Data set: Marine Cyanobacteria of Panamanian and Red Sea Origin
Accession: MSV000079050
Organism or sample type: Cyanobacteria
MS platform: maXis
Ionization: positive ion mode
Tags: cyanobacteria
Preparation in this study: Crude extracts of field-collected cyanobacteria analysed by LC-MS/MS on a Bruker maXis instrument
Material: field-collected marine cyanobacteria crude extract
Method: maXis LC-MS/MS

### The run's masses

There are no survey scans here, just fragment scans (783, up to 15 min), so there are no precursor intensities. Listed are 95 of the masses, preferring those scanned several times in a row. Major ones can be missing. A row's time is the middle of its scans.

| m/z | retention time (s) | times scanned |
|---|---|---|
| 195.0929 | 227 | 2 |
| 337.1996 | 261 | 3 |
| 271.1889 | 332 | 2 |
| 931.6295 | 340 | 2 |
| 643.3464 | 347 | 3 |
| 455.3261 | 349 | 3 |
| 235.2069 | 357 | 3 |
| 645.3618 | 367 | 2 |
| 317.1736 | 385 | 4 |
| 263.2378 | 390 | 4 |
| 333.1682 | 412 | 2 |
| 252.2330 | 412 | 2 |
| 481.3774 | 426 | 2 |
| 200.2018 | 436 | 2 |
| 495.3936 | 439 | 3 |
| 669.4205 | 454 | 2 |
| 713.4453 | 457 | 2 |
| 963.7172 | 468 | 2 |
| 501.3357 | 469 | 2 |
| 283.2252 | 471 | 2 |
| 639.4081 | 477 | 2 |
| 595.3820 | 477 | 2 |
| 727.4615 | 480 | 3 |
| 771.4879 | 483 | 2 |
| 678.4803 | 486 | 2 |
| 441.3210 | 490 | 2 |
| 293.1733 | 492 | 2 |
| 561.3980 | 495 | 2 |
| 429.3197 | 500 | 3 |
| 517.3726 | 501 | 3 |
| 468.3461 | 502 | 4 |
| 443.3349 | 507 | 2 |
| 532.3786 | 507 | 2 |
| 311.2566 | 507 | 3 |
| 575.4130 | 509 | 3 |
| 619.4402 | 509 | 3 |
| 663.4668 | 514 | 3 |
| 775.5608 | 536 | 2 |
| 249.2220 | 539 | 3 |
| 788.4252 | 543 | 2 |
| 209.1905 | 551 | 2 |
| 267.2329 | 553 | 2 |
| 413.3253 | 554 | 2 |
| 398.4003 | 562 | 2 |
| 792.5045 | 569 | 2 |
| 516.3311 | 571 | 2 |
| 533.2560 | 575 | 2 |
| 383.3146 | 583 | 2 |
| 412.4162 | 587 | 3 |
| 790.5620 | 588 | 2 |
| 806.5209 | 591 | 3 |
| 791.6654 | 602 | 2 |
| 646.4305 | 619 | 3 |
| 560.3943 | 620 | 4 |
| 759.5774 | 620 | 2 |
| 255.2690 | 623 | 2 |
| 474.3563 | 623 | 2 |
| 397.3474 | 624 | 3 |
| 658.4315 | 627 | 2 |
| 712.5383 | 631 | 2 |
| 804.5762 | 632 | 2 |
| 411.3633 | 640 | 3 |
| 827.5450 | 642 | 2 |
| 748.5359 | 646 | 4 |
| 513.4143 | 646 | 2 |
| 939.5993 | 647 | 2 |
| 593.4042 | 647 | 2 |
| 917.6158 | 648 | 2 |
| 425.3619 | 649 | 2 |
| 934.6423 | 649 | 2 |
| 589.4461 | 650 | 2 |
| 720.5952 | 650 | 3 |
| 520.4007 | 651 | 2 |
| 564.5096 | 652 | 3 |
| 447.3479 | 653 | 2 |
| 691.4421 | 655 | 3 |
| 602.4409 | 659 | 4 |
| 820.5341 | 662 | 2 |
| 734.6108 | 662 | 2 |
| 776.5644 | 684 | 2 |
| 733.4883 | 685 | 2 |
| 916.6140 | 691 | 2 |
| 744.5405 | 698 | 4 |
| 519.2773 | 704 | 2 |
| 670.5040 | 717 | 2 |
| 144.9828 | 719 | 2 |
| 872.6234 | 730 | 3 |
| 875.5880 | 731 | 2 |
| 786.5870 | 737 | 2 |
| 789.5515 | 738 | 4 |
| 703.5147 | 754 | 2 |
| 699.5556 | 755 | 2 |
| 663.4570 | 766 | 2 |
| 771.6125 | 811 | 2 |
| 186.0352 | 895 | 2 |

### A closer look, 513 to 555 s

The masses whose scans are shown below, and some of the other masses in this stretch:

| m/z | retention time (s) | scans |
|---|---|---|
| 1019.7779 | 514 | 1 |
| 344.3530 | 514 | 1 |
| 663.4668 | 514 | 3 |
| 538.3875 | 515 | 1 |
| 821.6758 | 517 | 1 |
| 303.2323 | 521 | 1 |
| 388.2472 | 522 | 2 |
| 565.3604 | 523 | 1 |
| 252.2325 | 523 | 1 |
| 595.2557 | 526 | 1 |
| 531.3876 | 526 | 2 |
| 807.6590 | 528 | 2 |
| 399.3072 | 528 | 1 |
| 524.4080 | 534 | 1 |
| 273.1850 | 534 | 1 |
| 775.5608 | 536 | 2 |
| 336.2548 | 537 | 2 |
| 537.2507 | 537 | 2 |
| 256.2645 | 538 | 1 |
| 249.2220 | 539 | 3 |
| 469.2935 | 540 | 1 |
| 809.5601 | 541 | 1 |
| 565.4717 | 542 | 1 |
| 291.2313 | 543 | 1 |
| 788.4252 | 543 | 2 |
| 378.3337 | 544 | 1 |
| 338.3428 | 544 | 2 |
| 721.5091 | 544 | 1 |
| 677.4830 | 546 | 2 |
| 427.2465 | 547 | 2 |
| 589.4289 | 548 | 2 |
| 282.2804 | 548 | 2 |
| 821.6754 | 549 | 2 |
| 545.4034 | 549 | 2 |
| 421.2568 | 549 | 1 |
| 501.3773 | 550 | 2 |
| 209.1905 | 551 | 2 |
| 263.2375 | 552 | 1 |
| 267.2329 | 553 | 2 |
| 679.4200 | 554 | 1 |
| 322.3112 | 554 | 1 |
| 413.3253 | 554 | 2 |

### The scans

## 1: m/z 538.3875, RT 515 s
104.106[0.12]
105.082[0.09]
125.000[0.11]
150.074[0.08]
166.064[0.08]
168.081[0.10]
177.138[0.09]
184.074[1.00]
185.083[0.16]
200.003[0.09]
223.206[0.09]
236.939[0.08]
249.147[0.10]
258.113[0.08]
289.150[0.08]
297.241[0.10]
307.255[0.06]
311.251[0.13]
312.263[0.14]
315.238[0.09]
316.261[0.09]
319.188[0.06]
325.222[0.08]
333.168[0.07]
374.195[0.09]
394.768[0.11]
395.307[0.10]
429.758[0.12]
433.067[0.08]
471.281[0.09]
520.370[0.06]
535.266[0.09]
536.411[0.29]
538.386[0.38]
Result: Ion C27H57NO7P+, likely [M+H]+ of C27H56NO7P; structure open. Class: Glycerophospholipids.
Peaks:
538.386 = precursor
520.370 = C27H55NO6P+
297.241 = C18H33O3+
249.147 = C15H21O3+
223.206 = C15H27O+
168.081 = C12H10N+
150.074 = C5H12NO4+
125.000 = C2H6O4P+
104.106 = C5H14NO+

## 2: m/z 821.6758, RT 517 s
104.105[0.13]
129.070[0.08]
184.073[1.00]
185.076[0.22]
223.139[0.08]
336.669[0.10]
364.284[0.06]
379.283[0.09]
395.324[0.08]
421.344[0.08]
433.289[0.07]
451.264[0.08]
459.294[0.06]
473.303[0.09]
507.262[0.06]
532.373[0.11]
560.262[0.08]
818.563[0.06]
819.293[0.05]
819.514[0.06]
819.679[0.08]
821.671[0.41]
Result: Probably PC 37:0, C45H90NO8P, as [M+NH4]+.
Peaks:
821.671 = precursor
473.303 = C20H46N2O8P+
395.324 = C23H43N2O3+
364.284 = C22H38NO3+
129.070 = C10H9+
104.105 = C5H14NO+

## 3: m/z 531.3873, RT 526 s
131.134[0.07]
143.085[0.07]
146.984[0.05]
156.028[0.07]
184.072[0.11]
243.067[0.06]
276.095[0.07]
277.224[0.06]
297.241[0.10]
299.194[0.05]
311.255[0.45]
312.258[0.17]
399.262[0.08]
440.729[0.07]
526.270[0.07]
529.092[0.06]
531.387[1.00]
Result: Tentative composition C27H56NaO8+. This ion alone may not settle the call.

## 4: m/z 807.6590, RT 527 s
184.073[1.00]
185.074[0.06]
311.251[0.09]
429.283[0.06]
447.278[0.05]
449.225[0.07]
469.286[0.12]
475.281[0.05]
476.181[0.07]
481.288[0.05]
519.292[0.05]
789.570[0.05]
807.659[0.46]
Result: The ion is C44H92N2O8P+.
Peaks:
807.659 = precursor
481.288 = C23H46O8P+
447.278 = C18H44N2O8P+

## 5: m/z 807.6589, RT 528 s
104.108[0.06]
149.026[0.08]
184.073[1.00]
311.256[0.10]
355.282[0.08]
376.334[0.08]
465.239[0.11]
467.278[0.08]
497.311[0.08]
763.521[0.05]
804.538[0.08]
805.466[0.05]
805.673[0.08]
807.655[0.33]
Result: Tentative composition C44H92N2O8P+.
Peaks:
807.655 = precursor
467.278 = C22H44O8P+
355.282 = C21H39O4+
311.256 = C19H35O3+
104.108 = C5H14NO+

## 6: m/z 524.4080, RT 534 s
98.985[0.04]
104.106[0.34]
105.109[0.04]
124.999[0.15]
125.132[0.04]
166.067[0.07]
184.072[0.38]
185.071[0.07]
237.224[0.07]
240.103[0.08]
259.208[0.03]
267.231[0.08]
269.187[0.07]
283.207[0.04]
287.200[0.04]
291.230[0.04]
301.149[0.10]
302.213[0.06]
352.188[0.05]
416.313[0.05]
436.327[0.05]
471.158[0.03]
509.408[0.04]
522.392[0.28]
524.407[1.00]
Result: Ion C27H59NO6P+, likely [M+H]+ of C27H58NO6P; structure open.
Peaks:
524.407 = precursor
287.200 = C19H27O2+
283.207 = C20H27O+
267.231 = C17H31O2+
259.208 = C18H27O+
237.224 = C16H29O+
125.132 = C9H17+
124.999 = C2H6O4P+
104.106 = C5H14NO+
98.985 = H4O4P+

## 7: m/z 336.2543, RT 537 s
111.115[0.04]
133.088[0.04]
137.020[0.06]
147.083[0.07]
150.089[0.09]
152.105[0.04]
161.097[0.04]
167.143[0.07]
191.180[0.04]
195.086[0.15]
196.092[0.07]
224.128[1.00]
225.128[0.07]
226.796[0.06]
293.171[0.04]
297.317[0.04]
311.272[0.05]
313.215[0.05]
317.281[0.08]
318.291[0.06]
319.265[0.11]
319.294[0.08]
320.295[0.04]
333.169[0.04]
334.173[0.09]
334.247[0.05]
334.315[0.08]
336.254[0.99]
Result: The ion is C20H34NO3+.
Peaks:
336.254 = precursor
224.128 = C12H18NO3+
191.180 = C14H23+
167.143 = C11H19O+

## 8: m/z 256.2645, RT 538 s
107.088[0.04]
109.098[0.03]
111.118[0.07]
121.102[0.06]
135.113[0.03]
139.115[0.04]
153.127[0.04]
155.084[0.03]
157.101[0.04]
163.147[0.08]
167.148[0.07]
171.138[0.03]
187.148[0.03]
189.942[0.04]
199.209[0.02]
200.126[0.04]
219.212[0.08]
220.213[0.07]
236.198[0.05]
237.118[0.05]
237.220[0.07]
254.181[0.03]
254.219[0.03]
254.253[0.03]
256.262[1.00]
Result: Tentative composition C16H34NO+. A better scan would help confirm this.

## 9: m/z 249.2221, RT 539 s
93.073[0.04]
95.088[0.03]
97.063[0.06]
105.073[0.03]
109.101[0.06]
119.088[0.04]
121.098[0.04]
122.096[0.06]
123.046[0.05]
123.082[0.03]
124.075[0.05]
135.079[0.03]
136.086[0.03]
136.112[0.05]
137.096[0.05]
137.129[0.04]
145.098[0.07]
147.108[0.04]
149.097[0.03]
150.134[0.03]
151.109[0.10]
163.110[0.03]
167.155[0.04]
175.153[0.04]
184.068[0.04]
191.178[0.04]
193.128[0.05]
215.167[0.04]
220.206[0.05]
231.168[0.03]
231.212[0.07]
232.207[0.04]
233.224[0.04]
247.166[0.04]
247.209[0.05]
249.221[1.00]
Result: Tentative composition C17H29O+. A better scan would help confirm this.

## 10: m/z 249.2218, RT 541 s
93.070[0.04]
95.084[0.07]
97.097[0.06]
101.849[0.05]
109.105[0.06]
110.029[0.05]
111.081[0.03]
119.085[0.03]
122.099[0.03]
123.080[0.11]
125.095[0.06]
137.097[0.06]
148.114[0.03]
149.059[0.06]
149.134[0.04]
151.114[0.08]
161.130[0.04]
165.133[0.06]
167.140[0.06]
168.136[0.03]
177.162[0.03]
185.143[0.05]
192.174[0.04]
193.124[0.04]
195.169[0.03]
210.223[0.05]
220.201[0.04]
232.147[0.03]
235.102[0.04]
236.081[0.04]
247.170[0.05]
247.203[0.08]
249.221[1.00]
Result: Tentative composition C17H29O+.

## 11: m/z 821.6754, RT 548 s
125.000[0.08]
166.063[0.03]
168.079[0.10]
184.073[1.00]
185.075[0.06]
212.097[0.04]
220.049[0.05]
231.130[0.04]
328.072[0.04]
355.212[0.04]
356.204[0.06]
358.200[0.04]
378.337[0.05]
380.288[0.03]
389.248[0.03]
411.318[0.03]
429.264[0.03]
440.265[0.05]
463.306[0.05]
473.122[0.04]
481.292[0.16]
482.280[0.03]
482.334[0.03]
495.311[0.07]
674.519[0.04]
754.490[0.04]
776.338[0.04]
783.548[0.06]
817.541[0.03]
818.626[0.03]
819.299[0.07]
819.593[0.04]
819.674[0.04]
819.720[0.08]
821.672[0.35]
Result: Tentative composition C45H94N2O8P+.
Peaks:
821.672 = precursor
495.311 = C24H48O8P+
481.292 = C23H46O8P+
378.337 = C24H44NO2+

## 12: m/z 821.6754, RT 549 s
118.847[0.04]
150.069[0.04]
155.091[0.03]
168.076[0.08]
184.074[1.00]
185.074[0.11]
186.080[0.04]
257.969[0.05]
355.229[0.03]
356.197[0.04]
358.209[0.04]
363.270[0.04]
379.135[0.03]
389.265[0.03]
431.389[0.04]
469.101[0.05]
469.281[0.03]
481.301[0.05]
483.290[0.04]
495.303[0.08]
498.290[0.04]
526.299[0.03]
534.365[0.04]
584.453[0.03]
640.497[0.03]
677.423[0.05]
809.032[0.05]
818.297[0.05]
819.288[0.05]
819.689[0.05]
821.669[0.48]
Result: Tentative composition C45H94N2O8P+.
Peaks:
821.669 = precursor
495.303 = C24H48O8P+
481.301 = C22H46N2O7P+

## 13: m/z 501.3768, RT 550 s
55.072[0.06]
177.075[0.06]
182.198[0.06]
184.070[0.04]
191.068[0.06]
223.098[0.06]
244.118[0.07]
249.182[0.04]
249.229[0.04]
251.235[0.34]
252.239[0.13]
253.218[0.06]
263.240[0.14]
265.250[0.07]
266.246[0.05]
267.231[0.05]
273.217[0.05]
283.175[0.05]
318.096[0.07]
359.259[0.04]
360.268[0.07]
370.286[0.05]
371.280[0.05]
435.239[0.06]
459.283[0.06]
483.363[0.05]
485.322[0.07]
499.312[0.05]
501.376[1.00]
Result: The ion is C26H54NaO7+. This ion alone may not settle the call.

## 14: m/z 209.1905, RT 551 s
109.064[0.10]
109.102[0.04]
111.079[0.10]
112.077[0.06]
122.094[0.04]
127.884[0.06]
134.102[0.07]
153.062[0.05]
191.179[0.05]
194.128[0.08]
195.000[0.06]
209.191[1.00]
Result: Tentative composition C14H25O+.

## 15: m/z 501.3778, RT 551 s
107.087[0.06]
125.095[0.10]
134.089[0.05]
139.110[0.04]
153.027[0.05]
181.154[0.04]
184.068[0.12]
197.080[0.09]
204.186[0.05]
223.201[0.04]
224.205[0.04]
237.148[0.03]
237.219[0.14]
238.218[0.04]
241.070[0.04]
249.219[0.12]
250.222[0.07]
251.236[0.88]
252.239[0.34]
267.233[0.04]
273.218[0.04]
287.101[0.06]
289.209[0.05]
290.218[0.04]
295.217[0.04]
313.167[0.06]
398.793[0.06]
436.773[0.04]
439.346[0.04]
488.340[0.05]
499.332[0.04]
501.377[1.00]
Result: Ion C26H54NaO7+, likely [M+Na]+ of C26H54O7; structure open. This ion alone may not settle the call.
Peaks:
501.377 = precursor
267.233 = C17H31O2+
223.201 = C13H28NaO+
107.087 = C8H11+

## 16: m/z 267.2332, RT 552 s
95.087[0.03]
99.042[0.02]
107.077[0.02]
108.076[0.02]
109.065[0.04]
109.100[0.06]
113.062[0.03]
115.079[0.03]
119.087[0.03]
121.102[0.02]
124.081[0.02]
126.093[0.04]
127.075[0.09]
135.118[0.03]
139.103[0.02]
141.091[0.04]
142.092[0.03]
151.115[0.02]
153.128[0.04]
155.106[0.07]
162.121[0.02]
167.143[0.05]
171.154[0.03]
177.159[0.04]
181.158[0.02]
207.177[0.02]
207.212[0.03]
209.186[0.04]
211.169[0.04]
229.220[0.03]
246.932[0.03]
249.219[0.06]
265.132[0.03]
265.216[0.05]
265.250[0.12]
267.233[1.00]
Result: Tentative composition C17H31O2+.

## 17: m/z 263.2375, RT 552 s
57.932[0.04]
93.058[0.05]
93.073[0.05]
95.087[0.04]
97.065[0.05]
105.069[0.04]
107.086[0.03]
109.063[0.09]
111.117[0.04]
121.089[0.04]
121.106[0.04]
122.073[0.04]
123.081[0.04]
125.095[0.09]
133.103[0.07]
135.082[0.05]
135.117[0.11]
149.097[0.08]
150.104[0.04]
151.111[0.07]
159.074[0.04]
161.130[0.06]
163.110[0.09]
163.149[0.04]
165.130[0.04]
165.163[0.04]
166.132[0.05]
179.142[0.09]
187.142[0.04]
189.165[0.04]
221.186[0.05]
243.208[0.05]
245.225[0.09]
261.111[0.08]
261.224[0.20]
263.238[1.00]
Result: Tentative composition C18H31O+.

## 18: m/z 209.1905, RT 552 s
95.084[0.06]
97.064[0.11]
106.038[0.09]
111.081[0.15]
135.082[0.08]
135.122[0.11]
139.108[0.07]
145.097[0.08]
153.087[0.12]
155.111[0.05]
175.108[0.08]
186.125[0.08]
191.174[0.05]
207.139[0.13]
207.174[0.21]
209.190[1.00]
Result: Tentative composition C14H25O+.

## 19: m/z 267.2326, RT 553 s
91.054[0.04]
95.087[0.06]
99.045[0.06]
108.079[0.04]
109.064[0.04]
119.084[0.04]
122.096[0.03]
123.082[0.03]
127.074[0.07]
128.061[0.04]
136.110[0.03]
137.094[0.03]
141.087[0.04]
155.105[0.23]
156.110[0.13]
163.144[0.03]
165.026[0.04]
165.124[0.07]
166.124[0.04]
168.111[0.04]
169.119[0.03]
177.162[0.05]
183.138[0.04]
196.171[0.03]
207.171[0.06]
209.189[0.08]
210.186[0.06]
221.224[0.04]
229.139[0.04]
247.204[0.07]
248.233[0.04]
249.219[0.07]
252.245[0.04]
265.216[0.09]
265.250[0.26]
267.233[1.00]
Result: Tentative composition C17H31O2+.

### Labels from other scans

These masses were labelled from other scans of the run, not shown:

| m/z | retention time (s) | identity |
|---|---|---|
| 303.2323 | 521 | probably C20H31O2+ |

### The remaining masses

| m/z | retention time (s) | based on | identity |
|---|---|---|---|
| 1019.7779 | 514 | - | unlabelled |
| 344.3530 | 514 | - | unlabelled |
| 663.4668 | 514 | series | likely an ethoxylated polymer, in a series 44.026 Da apart in neutral mass |
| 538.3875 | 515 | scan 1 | probably C27H56NO7P [M+H]+ |
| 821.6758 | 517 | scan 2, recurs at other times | likely PC 37:0, C45H90NO8P [M+NH4]+ (perhaps background, or a peak's tail) |
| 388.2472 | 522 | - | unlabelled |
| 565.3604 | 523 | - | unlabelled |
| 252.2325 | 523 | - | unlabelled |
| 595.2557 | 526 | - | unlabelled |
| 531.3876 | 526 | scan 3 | tentatively C27H56NaO8+, in a PEG-type series, so probably a contaminant |
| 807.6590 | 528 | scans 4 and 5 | C44H92N2O8P+ |
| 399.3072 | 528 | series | likely an ethoxylated polymer, in a series 44.026 Da apart in neutral mass |
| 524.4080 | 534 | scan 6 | probably C27H58NO6P [M+H]+ |
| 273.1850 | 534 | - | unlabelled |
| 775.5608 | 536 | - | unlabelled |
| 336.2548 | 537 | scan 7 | C20H34NO3+ |
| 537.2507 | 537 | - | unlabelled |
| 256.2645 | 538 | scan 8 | tentatively C16H34NO+ |
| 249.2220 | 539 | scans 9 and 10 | tentatively C17H29O+ |
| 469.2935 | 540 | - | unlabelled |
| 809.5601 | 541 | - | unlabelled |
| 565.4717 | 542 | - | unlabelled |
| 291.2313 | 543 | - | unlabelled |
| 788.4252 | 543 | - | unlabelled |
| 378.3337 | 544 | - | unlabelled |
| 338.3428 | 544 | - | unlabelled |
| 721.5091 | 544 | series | likely an ethoxylated polymer, in a series 44.026 Da apart in neutral mass |
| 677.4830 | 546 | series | likely an ethoxylated polymer, in a series 44.026 Da apart in neutral mass |
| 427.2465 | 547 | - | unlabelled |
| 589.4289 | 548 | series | likely an ethoxylated polymer, in a series 44.026 Da apart in neutral mass |
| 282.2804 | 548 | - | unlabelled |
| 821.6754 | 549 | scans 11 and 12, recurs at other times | tentatively C45H94N2O8P+ (perhaps background, or a peak's tail) |
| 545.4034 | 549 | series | likely an ethoxylated polymer, in a series 44.026 Da apart in neutral mass |
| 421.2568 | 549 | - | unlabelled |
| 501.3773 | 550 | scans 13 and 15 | probably C26H54O7 [M+Na]+, in a PEG-type series, so probably a contaminant |
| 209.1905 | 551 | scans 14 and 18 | tentatively C14H25O+ |
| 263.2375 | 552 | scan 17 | tentatively C18H31O+ |
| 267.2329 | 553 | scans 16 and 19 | tentatively C17H31O2+ |
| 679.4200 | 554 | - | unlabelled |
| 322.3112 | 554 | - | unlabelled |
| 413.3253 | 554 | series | likely an ethoxylated polymer, in a series 44.026 Da apart in neutral mass |